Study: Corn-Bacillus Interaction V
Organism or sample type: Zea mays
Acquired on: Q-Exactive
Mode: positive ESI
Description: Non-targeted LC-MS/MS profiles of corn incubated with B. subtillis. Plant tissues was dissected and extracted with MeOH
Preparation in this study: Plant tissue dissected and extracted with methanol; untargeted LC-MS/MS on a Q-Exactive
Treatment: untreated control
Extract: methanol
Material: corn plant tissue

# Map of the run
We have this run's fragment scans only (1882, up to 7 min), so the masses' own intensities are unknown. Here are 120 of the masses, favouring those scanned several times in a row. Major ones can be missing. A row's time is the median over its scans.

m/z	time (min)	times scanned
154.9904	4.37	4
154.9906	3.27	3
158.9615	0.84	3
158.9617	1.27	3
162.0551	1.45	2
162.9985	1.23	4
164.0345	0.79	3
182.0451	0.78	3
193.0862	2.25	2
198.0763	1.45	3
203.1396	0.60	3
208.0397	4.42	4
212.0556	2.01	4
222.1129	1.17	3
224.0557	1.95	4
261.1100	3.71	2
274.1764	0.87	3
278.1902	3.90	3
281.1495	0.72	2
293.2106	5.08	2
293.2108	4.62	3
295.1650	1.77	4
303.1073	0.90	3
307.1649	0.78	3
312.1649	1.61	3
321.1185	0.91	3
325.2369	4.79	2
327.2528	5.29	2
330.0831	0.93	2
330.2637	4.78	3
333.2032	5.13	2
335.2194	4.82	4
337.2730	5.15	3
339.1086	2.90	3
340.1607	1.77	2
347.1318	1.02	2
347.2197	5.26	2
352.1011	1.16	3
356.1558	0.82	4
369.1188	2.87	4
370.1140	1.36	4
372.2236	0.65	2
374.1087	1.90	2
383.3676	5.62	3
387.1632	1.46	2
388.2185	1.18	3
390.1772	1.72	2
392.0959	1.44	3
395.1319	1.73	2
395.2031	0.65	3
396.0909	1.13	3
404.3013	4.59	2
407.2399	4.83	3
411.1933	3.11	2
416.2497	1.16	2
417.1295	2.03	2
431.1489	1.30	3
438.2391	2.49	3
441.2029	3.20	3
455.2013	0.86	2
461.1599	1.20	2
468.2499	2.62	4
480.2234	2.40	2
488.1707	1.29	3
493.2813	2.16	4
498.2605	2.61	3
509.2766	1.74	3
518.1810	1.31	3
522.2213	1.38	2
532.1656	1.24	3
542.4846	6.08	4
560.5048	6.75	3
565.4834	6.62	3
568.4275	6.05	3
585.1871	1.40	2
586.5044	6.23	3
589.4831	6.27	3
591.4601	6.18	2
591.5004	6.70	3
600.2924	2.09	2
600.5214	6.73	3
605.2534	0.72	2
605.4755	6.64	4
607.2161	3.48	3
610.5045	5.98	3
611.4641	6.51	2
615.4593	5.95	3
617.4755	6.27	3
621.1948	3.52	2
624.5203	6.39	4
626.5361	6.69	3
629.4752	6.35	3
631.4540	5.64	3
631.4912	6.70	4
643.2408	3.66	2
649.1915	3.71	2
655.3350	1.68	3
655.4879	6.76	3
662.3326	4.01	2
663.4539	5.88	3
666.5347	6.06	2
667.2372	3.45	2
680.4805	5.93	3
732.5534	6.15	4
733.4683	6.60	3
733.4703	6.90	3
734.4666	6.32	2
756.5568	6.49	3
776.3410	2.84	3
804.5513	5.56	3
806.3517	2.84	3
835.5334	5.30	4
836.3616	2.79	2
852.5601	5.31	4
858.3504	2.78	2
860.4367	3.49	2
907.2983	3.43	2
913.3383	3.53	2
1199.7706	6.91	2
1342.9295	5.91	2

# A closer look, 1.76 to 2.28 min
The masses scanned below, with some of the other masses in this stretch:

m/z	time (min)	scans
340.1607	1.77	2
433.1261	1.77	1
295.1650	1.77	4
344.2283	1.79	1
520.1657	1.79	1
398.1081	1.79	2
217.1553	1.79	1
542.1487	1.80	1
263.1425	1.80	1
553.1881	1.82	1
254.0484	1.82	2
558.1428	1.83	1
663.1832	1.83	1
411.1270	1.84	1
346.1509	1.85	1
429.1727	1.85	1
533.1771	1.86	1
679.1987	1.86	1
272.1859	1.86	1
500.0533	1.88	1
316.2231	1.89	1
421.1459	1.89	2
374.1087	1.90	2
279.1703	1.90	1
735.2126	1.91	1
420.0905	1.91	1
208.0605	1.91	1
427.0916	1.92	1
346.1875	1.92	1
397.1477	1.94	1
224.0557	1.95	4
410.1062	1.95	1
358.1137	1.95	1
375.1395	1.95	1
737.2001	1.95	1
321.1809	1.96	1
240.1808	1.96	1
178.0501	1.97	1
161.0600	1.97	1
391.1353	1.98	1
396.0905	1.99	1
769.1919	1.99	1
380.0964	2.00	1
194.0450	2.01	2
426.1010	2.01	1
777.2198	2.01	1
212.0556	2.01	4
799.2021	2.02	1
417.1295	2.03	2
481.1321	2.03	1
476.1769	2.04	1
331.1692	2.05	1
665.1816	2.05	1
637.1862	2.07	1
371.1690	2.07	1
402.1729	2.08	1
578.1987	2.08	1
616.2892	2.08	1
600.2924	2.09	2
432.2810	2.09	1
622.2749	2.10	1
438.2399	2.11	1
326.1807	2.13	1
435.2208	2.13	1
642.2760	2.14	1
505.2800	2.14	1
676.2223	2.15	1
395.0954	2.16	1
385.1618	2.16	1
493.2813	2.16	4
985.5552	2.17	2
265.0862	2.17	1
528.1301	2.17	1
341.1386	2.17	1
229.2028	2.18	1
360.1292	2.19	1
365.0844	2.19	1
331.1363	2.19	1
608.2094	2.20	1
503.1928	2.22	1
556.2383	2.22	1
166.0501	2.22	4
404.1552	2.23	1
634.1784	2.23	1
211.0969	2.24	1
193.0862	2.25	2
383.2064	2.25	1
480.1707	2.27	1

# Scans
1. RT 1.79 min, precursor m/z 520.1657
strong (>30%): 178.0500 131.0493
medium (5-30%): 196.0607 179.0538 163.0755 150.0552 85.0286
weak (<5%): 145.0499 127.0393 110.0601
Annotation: The ion is C21H30NO14+. (p = 1.00).
Peak formulas, by exact mass: 196.0607: C9H10NO4+; 178.0500: C9H8NO3+; 163.0755: C10H11O2+; 150.0552: C8H8NO2+; 145.0499: C6H9O4+; 131.0493: C9H7O+; 127.0393: C6H7O3+; 110.0601: C6H8NO+; 85.0286: C4H5O2+

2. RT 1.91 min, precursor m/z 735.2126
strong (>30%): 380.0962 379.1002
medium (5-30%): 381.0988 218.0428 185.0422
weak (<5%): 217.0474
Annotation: The ion is C32H40NaO18+. (p = 0.93).
Peak formulas, by exact mass: 380.0962: C14H20O12+•; 185.0422: C6H10NaO5+

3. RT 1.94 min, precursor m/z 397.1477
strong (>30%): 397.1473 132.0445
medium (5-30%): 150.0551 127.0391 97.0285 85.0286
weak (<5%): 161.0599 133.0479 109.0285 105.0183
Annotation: Best ion formula, uncertain: C17H26NaO9+. This scan alone may not settle the call.

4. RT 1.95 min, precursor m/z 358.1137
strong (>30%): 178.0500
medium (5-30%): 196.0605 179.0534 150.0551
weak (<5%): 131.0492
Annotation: Likely HMBOA + O-Hex, COc1ccc2c(c1)OC(OC1OC(CO)C(O)C(O)C1O)C(=O)N2 or a close isomer (C15H19NO9, [M+H]+). (p = 0.75).
Peak formulas, by exact mass: 196.0605: C9H10NO4+ (loss of C6H10O5); 178.0500: C9H8NO3+ (loss of C6H12O6); 150.0551: C8H8NO2+

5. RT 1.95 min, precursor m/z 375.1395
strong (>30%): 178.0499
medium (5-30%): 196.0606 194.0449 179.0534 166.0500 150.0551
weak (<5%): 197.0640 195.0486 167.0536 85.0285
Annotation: Comes out with scan 4, and the two masses fit one molecule, C15H19NO9, as [M+H]+ there and [M+NH4]+ here. Likely HMBOA + O-Hex, COc1ccc2c(c1)OC(OC1OC(CO)C(O)C(O)C1O)C(=O)N2 or a close isomer (C15H19NO9, [M+NH4]+). (p = 0.70).
Peak formulas, by exact mass: 196.0606: C9H10NO4+ (loss of C6H13NO5); 194.0449: C9H8NO4+ (loss of C6H15NO5); 178.0499: C9H8NO3+ (loss of C6H15NO6); 166.0500: C8H8NO3+; 150.0551: C8H8NO2+

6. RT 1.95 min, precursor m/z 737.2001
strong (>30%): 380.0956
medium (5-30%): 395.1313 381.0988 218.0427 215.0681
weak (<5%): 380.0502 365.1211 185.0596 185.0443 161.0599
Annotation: Comes out with scan 4, and together they fit one molecule, C15H19NO9, as [M+H]+ there and [2M+Na]+ here. That would make the ion C30H38N2NaO18+.
Peak formulas, by exact mass: 218.0427: C9H9NNaO4+; 215.0681: C11H12NaO3+

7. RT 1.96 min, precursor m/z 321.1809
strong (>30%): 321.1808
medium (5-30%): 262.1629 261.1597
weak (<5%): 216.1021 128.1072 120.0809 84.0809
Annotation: Best ion formula, uncertain: C15H26N2NaO4+. This ion alone may not settle the call. (p = 0.54).
Peak formulas, by exact mass: 321.1808: C15H26N2NaO4+ precursor; 261.1597: C15H21N2O2+; 216.1021: C13H14NO2+; 84.0809: C5H10N+

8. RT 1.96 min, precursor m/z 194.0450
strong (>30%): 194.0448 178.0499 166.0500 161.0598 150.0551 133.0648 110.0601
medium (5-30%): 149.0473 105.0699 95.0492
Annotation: The ion is C9H8NO4+. (p = 0.90).
Peak formulas, by exact mass: 194.0448: C9H8NO4+ precursor; 166.0500: C8H8NO3+ (loss of CO); 150.0551: C8H8NO2+ (loss of CO2); 149.0473: C8H7NO2+•; 110.0601: C6H8NO+ (loss of C3O3); 95.0492: C6H7O+ (loss of C3HNO3)

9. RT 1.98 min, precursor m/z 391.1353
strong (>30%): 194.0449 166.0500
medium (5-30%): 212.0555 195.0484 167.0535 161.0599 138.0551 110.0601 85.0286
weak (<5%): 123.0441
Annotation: DIMBOA + O-Hex, COc1ccc2c(c1)OC(OC1OC(CO)C(O)C(O)C1O)C(=O)N2O or a close isomer (C15H19NO10, [M+NH4]+). (p = 0.90).
Peak formulas, by exact mass: 212.0555: C9H10NO5+ (loss of C6H13NO5); 194.0449: C9H8NO4+ (loss of C6H15NO6); 166.0500: C8H8NO3+; 161.0599: C10H9O2+; 138.0551: C7H8NO2+; 123.0441: C7H7O2+; 110.0601: C6H8NO+; 85.0286: C4H5O2+

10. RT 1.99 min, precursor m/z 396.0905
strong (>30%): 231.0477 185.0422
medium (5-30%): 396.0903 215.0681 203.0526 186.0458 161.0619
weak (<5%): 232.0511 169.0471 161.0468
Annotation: Comes out with scan 9, and the two masses fit one molecule, C15H19NO10, as [M+NH4]+ there and [M+Na]+ here. Likely DIMBOA + O-Hex, COc1ccc2c(c1)OC(OC1OC(CO)C(O)C(O)C1O)C(=O)N2O or a close isomer (C15H19NO10, [M+Na]+). (p = 0.84).
Peak formulas, by exact mass: 396.0903: C15H19NNaO10+ precursor; 231.0477: C7H12NaO7+ (loss of C8H7NO3); 215.0681: C11H12NaO3+ (loss of C4H7NO7); 203.0526: C6H12NaO6+ (loss of C9H7NO4); 185.0422: C6H10NaO5+; 169.0471: C6H10NaO4+

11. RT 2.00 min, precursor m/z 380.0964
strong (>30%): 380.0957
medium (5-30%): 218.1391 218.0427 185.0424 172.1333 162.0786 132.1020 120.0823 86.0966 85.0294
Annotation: Comes out with scan 4, and together they fit one molecule, C15H19NO9, as [M+H]+ there and [M+Na]+ here. The ion is then C15H19NNaO9+.

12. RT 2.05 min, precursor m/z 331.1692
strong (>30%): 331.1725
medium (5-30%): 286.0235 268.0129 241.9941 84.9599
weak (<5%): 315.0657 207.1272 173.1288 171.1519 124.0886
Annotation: No confident match or formula.

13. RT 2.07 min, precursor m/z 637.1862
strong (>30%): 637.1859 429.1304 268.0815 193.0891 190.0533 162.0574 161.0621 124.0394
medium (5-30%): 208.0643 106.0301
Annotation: Unassigned.

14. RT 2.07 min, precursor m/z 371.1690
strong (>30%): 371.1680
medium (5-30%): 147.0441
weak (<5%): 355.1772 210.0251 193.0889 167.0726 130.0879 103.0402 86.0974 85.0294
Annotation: Fragments with one fitting formula: 86.0974 C5H12N+, 85.0294 C4H5O2+.

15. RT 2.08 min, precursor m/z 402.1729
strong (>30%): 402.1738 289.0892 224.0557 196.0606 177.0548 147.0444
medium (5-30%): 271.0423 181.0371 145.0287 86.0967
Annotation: Fragments with one fitting formula: 86.0967 C5H12N+.

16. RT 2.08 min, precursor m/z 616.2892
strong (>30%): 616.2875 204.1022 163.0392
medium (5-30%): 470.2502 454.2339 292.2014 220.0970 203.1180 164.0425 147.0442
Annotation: Likely formula C31H41N3O10 ([M+H]+, ion C31H42N3O10+). (p = 0.78).
Peak formulas, by exact mass: 616.2875: C31H42N3O10+ precursor; 470.2502: C22H36N3O8+ (loss of C9H6O2); 454.2339: C25H32N3O5+ (loss of C6H10O5); 292.2014: C16H26N3O2+; 220.0970: C12H14NO3+; 204.1022: C12H14NO2+; 203.1180: C12H15N2O+; 163.0392: C9H7O3+; 147.0442: C9H7O2+

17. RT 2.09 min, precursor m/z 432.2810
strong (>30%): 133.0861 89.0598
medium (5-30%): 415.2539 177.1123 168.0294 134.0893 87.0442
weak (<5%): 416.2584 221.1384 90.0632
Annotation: [M+NH4]+ of C18H38O10, probably Nonaethylene glycol, OCCOCCOCCOCCOCCOCCOCCOCCOCCO. (p = 0.86).
Peak formulas, by exact mass: 415.2539: C18H39O10+ (loss of NH3); 177.1123: C8H17O4+ (*CCOCCOCCOCCO); 168.0294: C7H6NO4+; 133.0861: C6H13O3+ (*CCOCCOCCO); 89.0598: C4H9O2+ (*CCOCCO); 87.0442: C4H7O2+
Chance of each structure for C18H38O10 [M+NH4]+: Nonaethylene glycol, OCCOCCOCCOCCOCCOCCOCCOCCOCCO: 86%; none of these: 14%

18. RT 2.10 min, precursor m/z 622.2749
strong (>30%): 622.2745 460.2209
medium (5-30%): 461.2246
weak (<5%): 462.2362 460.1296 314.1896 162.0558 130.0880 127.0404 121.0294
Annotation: Likely formula C31H41N3O9 ([M+Na]+, ion C31H41N3NaO9+). (p = 0.86).
Peak formulas, by exact mass: 622.2745: C31H41N3NaO9+ precursor; 460.2209: C25H31N3NaO4+ (loss of C6H10O5); 162.0558: C9H8NO2+
Chance of each structure for C31H41N3O9 [M+Na]+: O=C1CC(c2ccc(OC3OC(CO)C(O)C(O)C3O)cc2)NCCCCN(C(=O)C=Cc2ccc(O)cc2)CCCN1 (in silico): 9%; NCCCNCCCC(C(=O)C=Cc1ccc(O)cc1)N(C(=O)C=Cc1ccc(O)cc1)C1OC(CO)C(O)C(O)C1O: 9%; O=C(C=Cc1ccc(O)cc1)NCCCCNCCCNC(=O)C=Cc1ccc(OC2OC(CO)C(O)C(O)C2O)cc1 (in silico): 3%; O=C(C=Cc1ccc(OC2OC(CO)C(O)C(O)C2O)cc1)NCCCCNCCCNC(=O)C=Cc1ccc(O)cc1 (in silico): 3%; none of these: 76%

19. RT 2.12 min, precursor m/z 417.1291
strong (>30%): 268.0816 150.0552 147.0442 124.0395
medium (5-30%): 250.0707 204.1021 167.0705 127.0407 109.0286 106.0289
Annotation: No confident match or formula.

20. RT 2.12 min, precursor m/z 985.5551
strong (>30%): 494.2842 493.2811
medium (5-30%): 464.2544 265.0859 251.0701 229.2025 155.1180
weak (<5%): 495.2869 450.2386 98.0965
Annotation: Best ion formula, uncertain: C56H73N8O8+. (p = 0.62).
Peak formulas, by exact mass: 251.0701: C16H11O3+; 229.2025: C11H25N4O+; 155.1180: C8H15N2O+; 98.0965: C6H12N+

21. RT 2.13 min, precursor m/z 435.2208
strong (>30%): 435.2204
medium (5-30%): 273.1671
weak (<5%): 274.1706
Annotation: Likely formula C18H36O10 ([M+Na]+, ion C18H36NaO10+). (p = 0.97).
Peak formulas, by exact mass: 435.2204: C18H36NaO10+ precursor; 273.1671: C12H26NaO5+ (loss of C6H10O5)

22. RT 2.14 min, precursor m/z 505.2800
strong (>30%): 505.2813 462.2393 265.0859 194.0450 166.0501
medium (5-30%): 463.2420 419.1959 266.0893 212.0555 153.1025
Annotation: Best ion formula, uncertain: C29H37N4O4+. (p = 0.59).
Peak formulas, by exact mass: 505.2813: C29H37N4O4+ precursor; 462.2393: C27H32N3O4+ (loss of C2H5N); 419.1959: C25H27N2O4+ (loss of C4H10N2); 265.0859: C17H13O3+; 212.0555: C7H8N4O4+•; 194.0450: C9H8NO4+; 166.0501: C8H8NO3+; 153.1025: C8H13N2O+

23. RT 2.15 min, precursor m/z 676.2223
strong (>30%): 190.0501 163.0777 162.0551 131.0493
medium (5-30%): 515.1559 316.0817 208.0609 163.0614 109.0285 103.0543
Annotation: Fragments with one fitting formula: 103.0543 C8H7+.

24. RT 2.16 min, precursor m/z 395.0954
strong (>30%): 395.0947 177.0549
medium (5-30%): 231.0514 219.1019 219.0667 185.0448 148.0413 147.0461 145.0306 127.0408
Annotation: Likely O=C(OCC(O)COC1OC(C(=O)O)C(O)C(O)C1O)c1ccccc1 or a close isomer (C16H20O10, [M+Na]+). This ion alone may not settle the call. (p = 0.74).
Peak formulas, by exact mass: 395.0947: C16H20NaO10+ precursor; 231.0514: C9H11O7+ (loss of C7H9NaO3); 219.1019: C13H15O3+ (loss of C3H5NaO7); 219.0667: C12H11O4+ (loss of C4H9NaO6); 185.0448: C8H9O5+; 177.0549: C10H9O3+

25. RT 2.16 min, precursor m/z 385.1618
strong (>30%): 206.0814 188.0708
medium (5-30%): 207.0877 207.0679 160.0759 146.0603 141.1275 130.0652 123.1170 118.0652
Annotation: Likely formula C17H21NO8 ([M+NH4]+, ion C17H25N2O8+). (p = 0.97).
Peak formulas, by exact mass: 206.0814: C11H12NO3+ (loss of C6H13NO5); 188.0708: C11H10NO2+ (loss of C6H15NO6); 160.0759: C10H10NO+; 146.0603: C9H8NO+; 141.1275: C9H17O+; 130.0652: C9H8N+; 123.1170: C9H15+; 118.0652: C8H8N+
Chance of each structure for C17H21NO8 [M+NH4]+: O=C(O)C(Cc1c[nH]c2ccccc12)OC1OC(CO)C(O)C(O)C1O (in silico): 12%; none of these: 88%

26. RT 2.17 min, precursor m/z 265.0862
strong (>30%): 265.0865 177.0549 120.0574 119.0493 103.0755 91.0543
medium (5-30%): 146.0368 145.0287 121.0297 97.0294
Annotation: Best ion formula, uncertain: C17H13O3+. (p = 0.59).
Peak formulas, by exact mass: 265.0865: C17H13O3+ precursor; 177.0549: C10H9O3+ (loss of C7H4); 146.0368: C9H6O2+•; 145.0287: C9H5O2+ (loss of C8H8O); 120.0574: C8H8O+•; 119.0493: C8H7O+ (loss of C9H6O2); 97.0294: C5H5O2+ (loss of C12H8O); 91.0543: C7H7+ (loss of C10H6O3)

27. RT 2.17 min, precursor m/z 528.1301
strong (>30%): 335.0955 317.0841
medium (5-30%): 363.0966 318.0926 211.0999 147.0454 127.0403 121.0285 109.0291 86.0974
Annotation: Fragments with one fitting formula: 109.0291 C6H5O2+, 86.0974 C5H12N+.

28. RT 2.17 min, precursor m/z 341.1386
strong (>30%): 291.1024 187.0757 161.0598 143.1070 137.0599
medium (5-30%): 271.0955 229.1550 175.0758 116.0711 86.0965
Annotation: Fragments with one fitting formula: 116.0711 C5H10NO2+, 86.0965 C5H12N+.

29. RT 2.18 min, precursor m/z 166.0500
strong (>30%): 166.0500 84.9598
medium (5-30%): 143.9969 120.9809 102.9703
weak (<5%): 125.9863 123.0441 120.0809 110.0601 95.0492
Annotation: Likely calcium adduct ion: CaC2H12N3O3+. (p = 0.59)

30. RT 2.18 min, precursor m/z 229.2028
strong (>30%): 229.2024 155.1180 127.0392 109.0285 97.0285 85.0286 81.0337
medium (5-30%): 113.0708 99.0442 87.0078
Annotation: The ion is C11H25N4O+. This scan alone may not settle the call.

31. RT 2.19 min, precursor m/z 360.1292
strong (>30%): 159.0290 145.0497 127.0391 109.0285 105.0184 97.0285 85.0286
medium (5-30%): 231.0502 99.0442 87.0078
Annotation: Likely O=C(O)CC(=O)OCC1OC(Oc2ccccc2)C(O)C(O)C1O or a close isomer (C15H18O9, [M+NH4]+). (p = 0.72).
Peak formulas, by exact mass: 231.0502: C9H11O7+ (loss of C6H11NO2); 159.0290: C6H7O5+; 145.0497: C6H9O4+; 127.0391: C6H7O3+; 109.0285: C6H5O2+; 105.0184: C3H5O4+; 99.0442: C5H7O2+; 97.0285: C5H5O2+; 87.0078: C3H3O3+; 85.0286: C4H5O2+

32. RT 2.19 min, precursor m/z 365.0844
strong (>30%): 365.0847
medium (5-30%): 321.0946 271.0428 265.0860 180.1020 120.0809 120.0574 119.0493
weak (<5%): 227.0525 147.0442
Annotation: Appears at about the same time as scan 31, and together they fit one molecule, C15H18O9, as [M+NH4]+ there and [M+Na]+ here. From this scan alone: Precursor loses CO2 to 321.0946. Fragments with one fitting formula: 120.0809 C8H10N+.

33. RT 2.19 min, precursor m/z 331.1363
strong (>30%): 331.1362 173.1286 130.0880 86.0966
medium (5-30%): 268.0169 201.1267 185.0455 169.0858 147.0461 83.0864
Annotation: Fragments with one fitting formula: 86.0966 C5H12N+, 83.0864 C6H11+.

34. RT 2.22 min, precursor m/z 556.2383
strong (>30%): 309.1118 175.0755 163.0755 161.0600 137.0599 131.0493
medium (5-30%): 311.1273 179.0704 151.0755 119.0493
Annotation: [M+NH4]+ of C26H34O12; a weak lead is COc1cc(C(OC2OC(CO)C(O)C(O)C2O)C(CO)Oc2ccc(C=CCO)cc2OC)ccc1O or something close to it. (p = 0.53).
Peak formulas, by exact mass: 179.0704: C10H11O3+; 175.0755: C11H11O2+; 163.0755: C10H11O2+; 161.0600: C10H9O2+; 151.0755: C9H11O2+; 137.0599: C8H9O2+; 131.0493: C9H7O+; 119.0493: C8H7O+

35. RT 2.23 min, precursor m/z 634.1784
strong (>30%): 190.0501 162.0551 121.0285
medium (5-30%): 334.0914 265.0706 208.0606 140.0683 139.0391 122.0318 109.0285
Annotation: Best ion formula, uncertain: C29H32NO15+. This scan alone may not settle the call. (p = 0.75).
Peak formulas, by exact mass: 334.0914: C16H16NO7+; 265.0706: C13H13O6+; 208.0606: C10H10NO4+; 190.0501: C10H8NO3+; 162.0551: C9H8NO2+; 139.0391: C7H7O3+; 121.0285: C7H5O2+; 109.0285: C6H5O2+

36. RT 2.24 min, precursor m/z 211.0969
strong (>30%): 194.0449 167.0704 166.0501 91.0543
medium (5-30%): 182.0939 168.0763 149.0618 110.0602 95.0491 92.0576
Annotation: Likely formula C11H14O4 ([M+H]+, ion C11H15O4+). (p = 0.82).
Peak formulas, by exact mass: 167.0704: C9H11O3+ (loss of C2H4O); 95.0491: C6H7O+ (loss of C5H8O3); 91.0543: C7H7+ (loss of C4H8O4)
Chance of each structure for C11H14O4 [M+H]+: Dimethyl carbate, COC(=O)C1C2C=CC(C2)C1C(=O)OC: 47%; 1-O-(Phenylacetyl)glycerol, O=C(Cc1ccccc1)OCC(O)CO: 5%; dimethyl bicyclo[2.2.1]hept-5-ene-1,3-dicarboxylate, COC(=O)C1CC2(C(=O)OC)C=CC1C2: 4%; none of these: 44%

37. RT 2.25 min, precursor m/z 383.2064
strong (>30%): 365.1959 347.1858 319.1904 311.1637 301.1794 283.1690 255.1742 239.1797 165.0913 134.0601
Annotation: Best ion formula, uncertain: C20H31O7+. (p = 0.79).
Peak formulas, by exact mass: 365.1959: C20H29O6+ (loss of H2O); 347.1858: C20H27O5+ (loss of 2 H2O); 319.1904: C19H27O4+ (loss of CH2O2 + H2O); 311.1637: C20H23O3+; 301.1794: C19H25O3+; 283.1690: C19H23O2+; 255.1742: C18H23O+; 239.1797: C18H23+; 165.0913: C10H13O2+

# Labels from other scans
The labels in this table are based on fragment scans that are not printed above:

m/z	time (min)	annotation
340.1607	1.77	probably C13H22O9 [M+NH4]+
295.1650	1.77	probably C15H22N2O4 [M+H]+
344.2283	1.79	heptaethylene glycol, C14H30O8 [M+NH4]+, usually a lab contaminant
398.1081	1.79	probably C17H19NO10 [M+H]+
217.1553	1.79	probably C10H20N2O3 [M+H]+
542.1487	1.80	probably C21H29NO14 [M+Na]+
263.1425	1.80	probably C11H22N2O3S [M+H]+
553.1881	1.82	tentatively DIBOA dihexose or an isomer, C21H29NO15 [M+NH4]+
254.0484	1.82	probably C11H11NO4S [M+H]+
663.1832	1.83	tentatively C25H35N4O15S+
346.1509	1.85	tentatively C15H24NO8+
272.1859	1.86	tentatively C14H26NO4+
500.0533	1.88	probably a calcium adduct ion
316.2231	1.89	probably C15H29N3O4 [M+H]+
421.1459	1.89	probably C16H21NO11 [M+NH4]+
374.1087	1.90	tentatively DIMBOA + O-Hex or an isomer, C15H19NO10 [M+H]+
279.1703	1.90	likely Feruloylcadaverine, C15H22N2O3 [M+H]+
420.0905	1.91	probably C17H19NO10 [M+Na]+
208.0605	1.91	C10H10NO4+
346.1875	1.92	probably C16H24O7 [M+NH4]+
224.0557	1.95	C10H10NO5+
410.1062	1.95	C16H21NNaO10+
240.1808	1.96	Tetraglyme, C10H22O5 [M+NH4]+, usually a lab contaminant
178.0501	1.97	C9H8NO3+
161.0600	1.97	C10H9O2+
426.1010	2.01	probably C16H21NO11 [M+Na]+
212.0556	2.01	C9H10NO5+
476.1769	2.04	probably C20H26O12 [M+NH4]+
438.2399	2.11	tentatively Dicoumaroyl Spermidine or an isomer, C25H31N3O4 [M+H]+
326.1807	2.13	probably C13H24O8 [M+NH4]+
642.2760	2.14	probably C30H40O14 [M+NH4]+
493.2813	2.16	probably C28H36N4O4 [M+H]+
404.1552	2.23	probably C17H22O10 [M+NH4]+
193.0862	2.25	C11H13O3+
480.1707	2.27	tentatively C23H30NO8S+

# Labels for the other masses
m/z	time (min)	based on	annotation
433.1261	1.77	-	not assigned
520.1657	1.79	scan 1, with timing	probably [M+H]+ of the molecule that gives 542.1487 (C21H29NO14)
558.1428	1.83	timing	probably [M+Na]+ of the molecule that gives 553.1881 (tentatively DIBOA dihexose or an isomer)
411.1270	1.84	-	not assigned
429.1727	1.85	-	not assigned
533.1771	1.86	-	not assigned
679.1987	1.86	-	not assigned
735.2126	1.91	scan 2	C32H40NaO18+
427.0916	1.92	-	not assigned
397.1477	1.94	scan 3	tentatively C17H26NaO9+
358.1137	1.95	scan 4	likely HMBOA + O-Hex or an isomer, C15H19NO9 [M+H]+
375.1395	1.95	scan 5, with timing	probably [M+NH4]+ of the molecule that gives 358.1137 (likely HMBOA + O-Hex or an isomer)
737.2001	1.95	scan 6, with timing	probably [2M+Na]+ of the molecule that gives 358.1137 (likely HMBOA + O-Hex or an isomer)
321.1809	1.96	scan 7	tentatively C15H26N2NaO4+
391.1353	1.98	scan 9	DIMBOA + O-Hex or an isomer, C15H19NO10 [M+NH4]+
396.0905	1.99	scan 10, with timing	probably [M+Na]+ of the molecule that gives 391.1353 (DIMBOA + O-Hex or an isomer)
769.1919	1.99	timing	probably [2M+Na]+ of the molecule that gives 391.1353 (DIMBOA + O-Hex or an isomer)
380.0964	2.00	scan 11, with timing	probably [M+Na]+ of the molecule that gives 358.1137 (likely HMBOA + O-Hex or an isomer)
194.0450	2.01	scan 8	C9H8NO4+
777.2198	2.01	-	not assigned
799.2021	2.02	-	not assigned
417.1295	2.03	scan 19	not assigned
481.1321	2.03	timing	probably [M+Na]+ of the molecule that gives 476.1769 (C20H26O12)
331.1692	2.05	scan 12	not assigned
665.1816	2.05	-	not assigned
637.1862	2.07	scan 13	not assigned
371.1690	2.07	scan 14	not assigned
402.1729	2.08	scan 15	not assigned
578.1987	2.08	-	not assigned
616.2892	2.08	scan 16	probably C31H41N3O10 [M+H]+
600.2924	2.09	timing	probably [M+H]+ of the molecule that gives 622.2749 (C31H41N3O9)
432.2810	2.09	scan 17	likely Nonaethylene glycol, C18H38O10 [M+NH4]+, usually a lab contaminant
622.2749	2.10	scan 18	probably C31H41N3O9 [M+Na]+
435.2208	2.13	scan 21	probably C18H36O10 [M+Na]+
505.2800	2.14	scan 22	tentatively C29H37N4O4+
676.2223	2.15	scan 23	not assigned
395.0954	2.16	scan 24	likely O=C(OCC(O)COC1OC(C(=O)O)C(O)C(O)C1O)c1ccccc1 or an isomer, C16H20O10 [M+Na]+
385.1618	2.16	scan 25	probably C17H21NO8 [M+NH4]+
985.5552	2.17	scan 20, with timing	probably [2M+H]+ of the molecule that gives 493.2813 (C28H36N4O4)
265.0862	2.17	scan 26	tentatively C17H13O3+
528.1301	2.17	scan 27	not assigned
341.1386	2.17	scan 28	not assigned
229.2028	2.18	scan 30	probably C11H25N4O+
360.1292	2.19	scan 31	likely O=C(O)CC(=O)OCC1OC(Oc2ccccc2)C(O)C(O)C1O or an isomer, C15H18O9 [M+NH4]+
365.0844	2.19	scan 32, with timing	probably [M+Na]+ of the molecule that gives 360.1292 (likely O=C(O)CC(=O)OCC1OC(Oc2ccccc2)C(O)C(O)C1O or an isomer)
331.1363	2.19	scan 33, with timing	probably [M+Na]+ of the molecule that gives 326.1807 (C13H24O8)
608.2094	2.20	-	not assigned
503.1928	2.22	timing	probably [M+H-2H2O]+ of the molecule that gives 556.2383 (C26H34O12)
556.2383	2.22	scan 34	tentatively COc1cc(C(OC2OC(CO)C(O)C(O)C2O)C(CO)Oc2ccc(C=CCO)cc2OC)ccc1O or an isomer, C26H34O12 [M+NH4]+
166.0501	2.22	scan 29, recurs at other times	probably a calcium adduct ion (perhaps background, or a peak's tail)
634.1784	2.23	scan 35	tentatively C29H32NO15+
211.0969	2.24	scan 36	probably C11H14O4 [M+H]+
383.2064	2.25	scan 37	tentatively C20H31O7+

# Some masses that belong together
- At 1.80 min, 2 masses probably come from one molecule, C21H29NO14: 542.1487 [M+Na]+ and 520.1657 [M+H]+.
- At 1.82 min, 2 masses probably come from one molecule, tentatively DIBOA dihexose or an isomer (C21H29NO15): 553.1881 [M+NH4]+ and 558.1428 [M+Na]+.
- At 1.95 min, 4 masses probably come from one molecule, likely HMBOA + O-Hex or an isomer (C15H19NO9): 358.1137 [M+H]+, 380.0964 [M+Na]+, 375.1395 [M+NH4]+ and 737.2001 [2M+Na]+.
- At 1.98 min, 3 masses probably come from one molecule, DIMBOA + O-Hex or an isomer (C15H19NO10): 391.1353 [M+NH4]+, 396.0905 [M+Na]+ and 769.1919 [2M+Na]+.
- At 2.04 min, 2 masses probably come from one molecule, C20H26O12: 476.1769 [M+NH4]+ and 481.1321 [M+Na]+.
- At 2.10 min, 2 masses probably come from one molecule, C31H41N3O9: 622.2749 [M+Na]+ and 600.2924 [M+H]+.
- At 2.13 min, 2 masses probably come from one molecule, C13H24O8: 326.1807 [M+NH4]+ and 331.1363 [M+Na]+.
- At 2.16 min, 2 masses probably come from one molecule, C28H36N4O4: 493.2813 [M+H]+ and 985.5552 [2M+H]+.
- At 2.19 min, 2 masses probably come from one molecule, likely O=C(O)CC(=O)OCC1OC(Oc2ccccc2)C(O)C(O)C1O or an isomer (C15H18O9): 360.1292 [M+NH4]+ and 365.0844 [M+Na]+.
- At 2.22 min, 2 masses probably come from one molecule, tentatively COc1cc(C(OC2OC(CO)C(O)C(O)C2O)C(CO)Oc2ccc(C=CCO)cc2OC)ccc1O or an isomer (C26H34O12): 556.2383 [M+NH4]+ and 503.1928 [M+H-2H2O]+.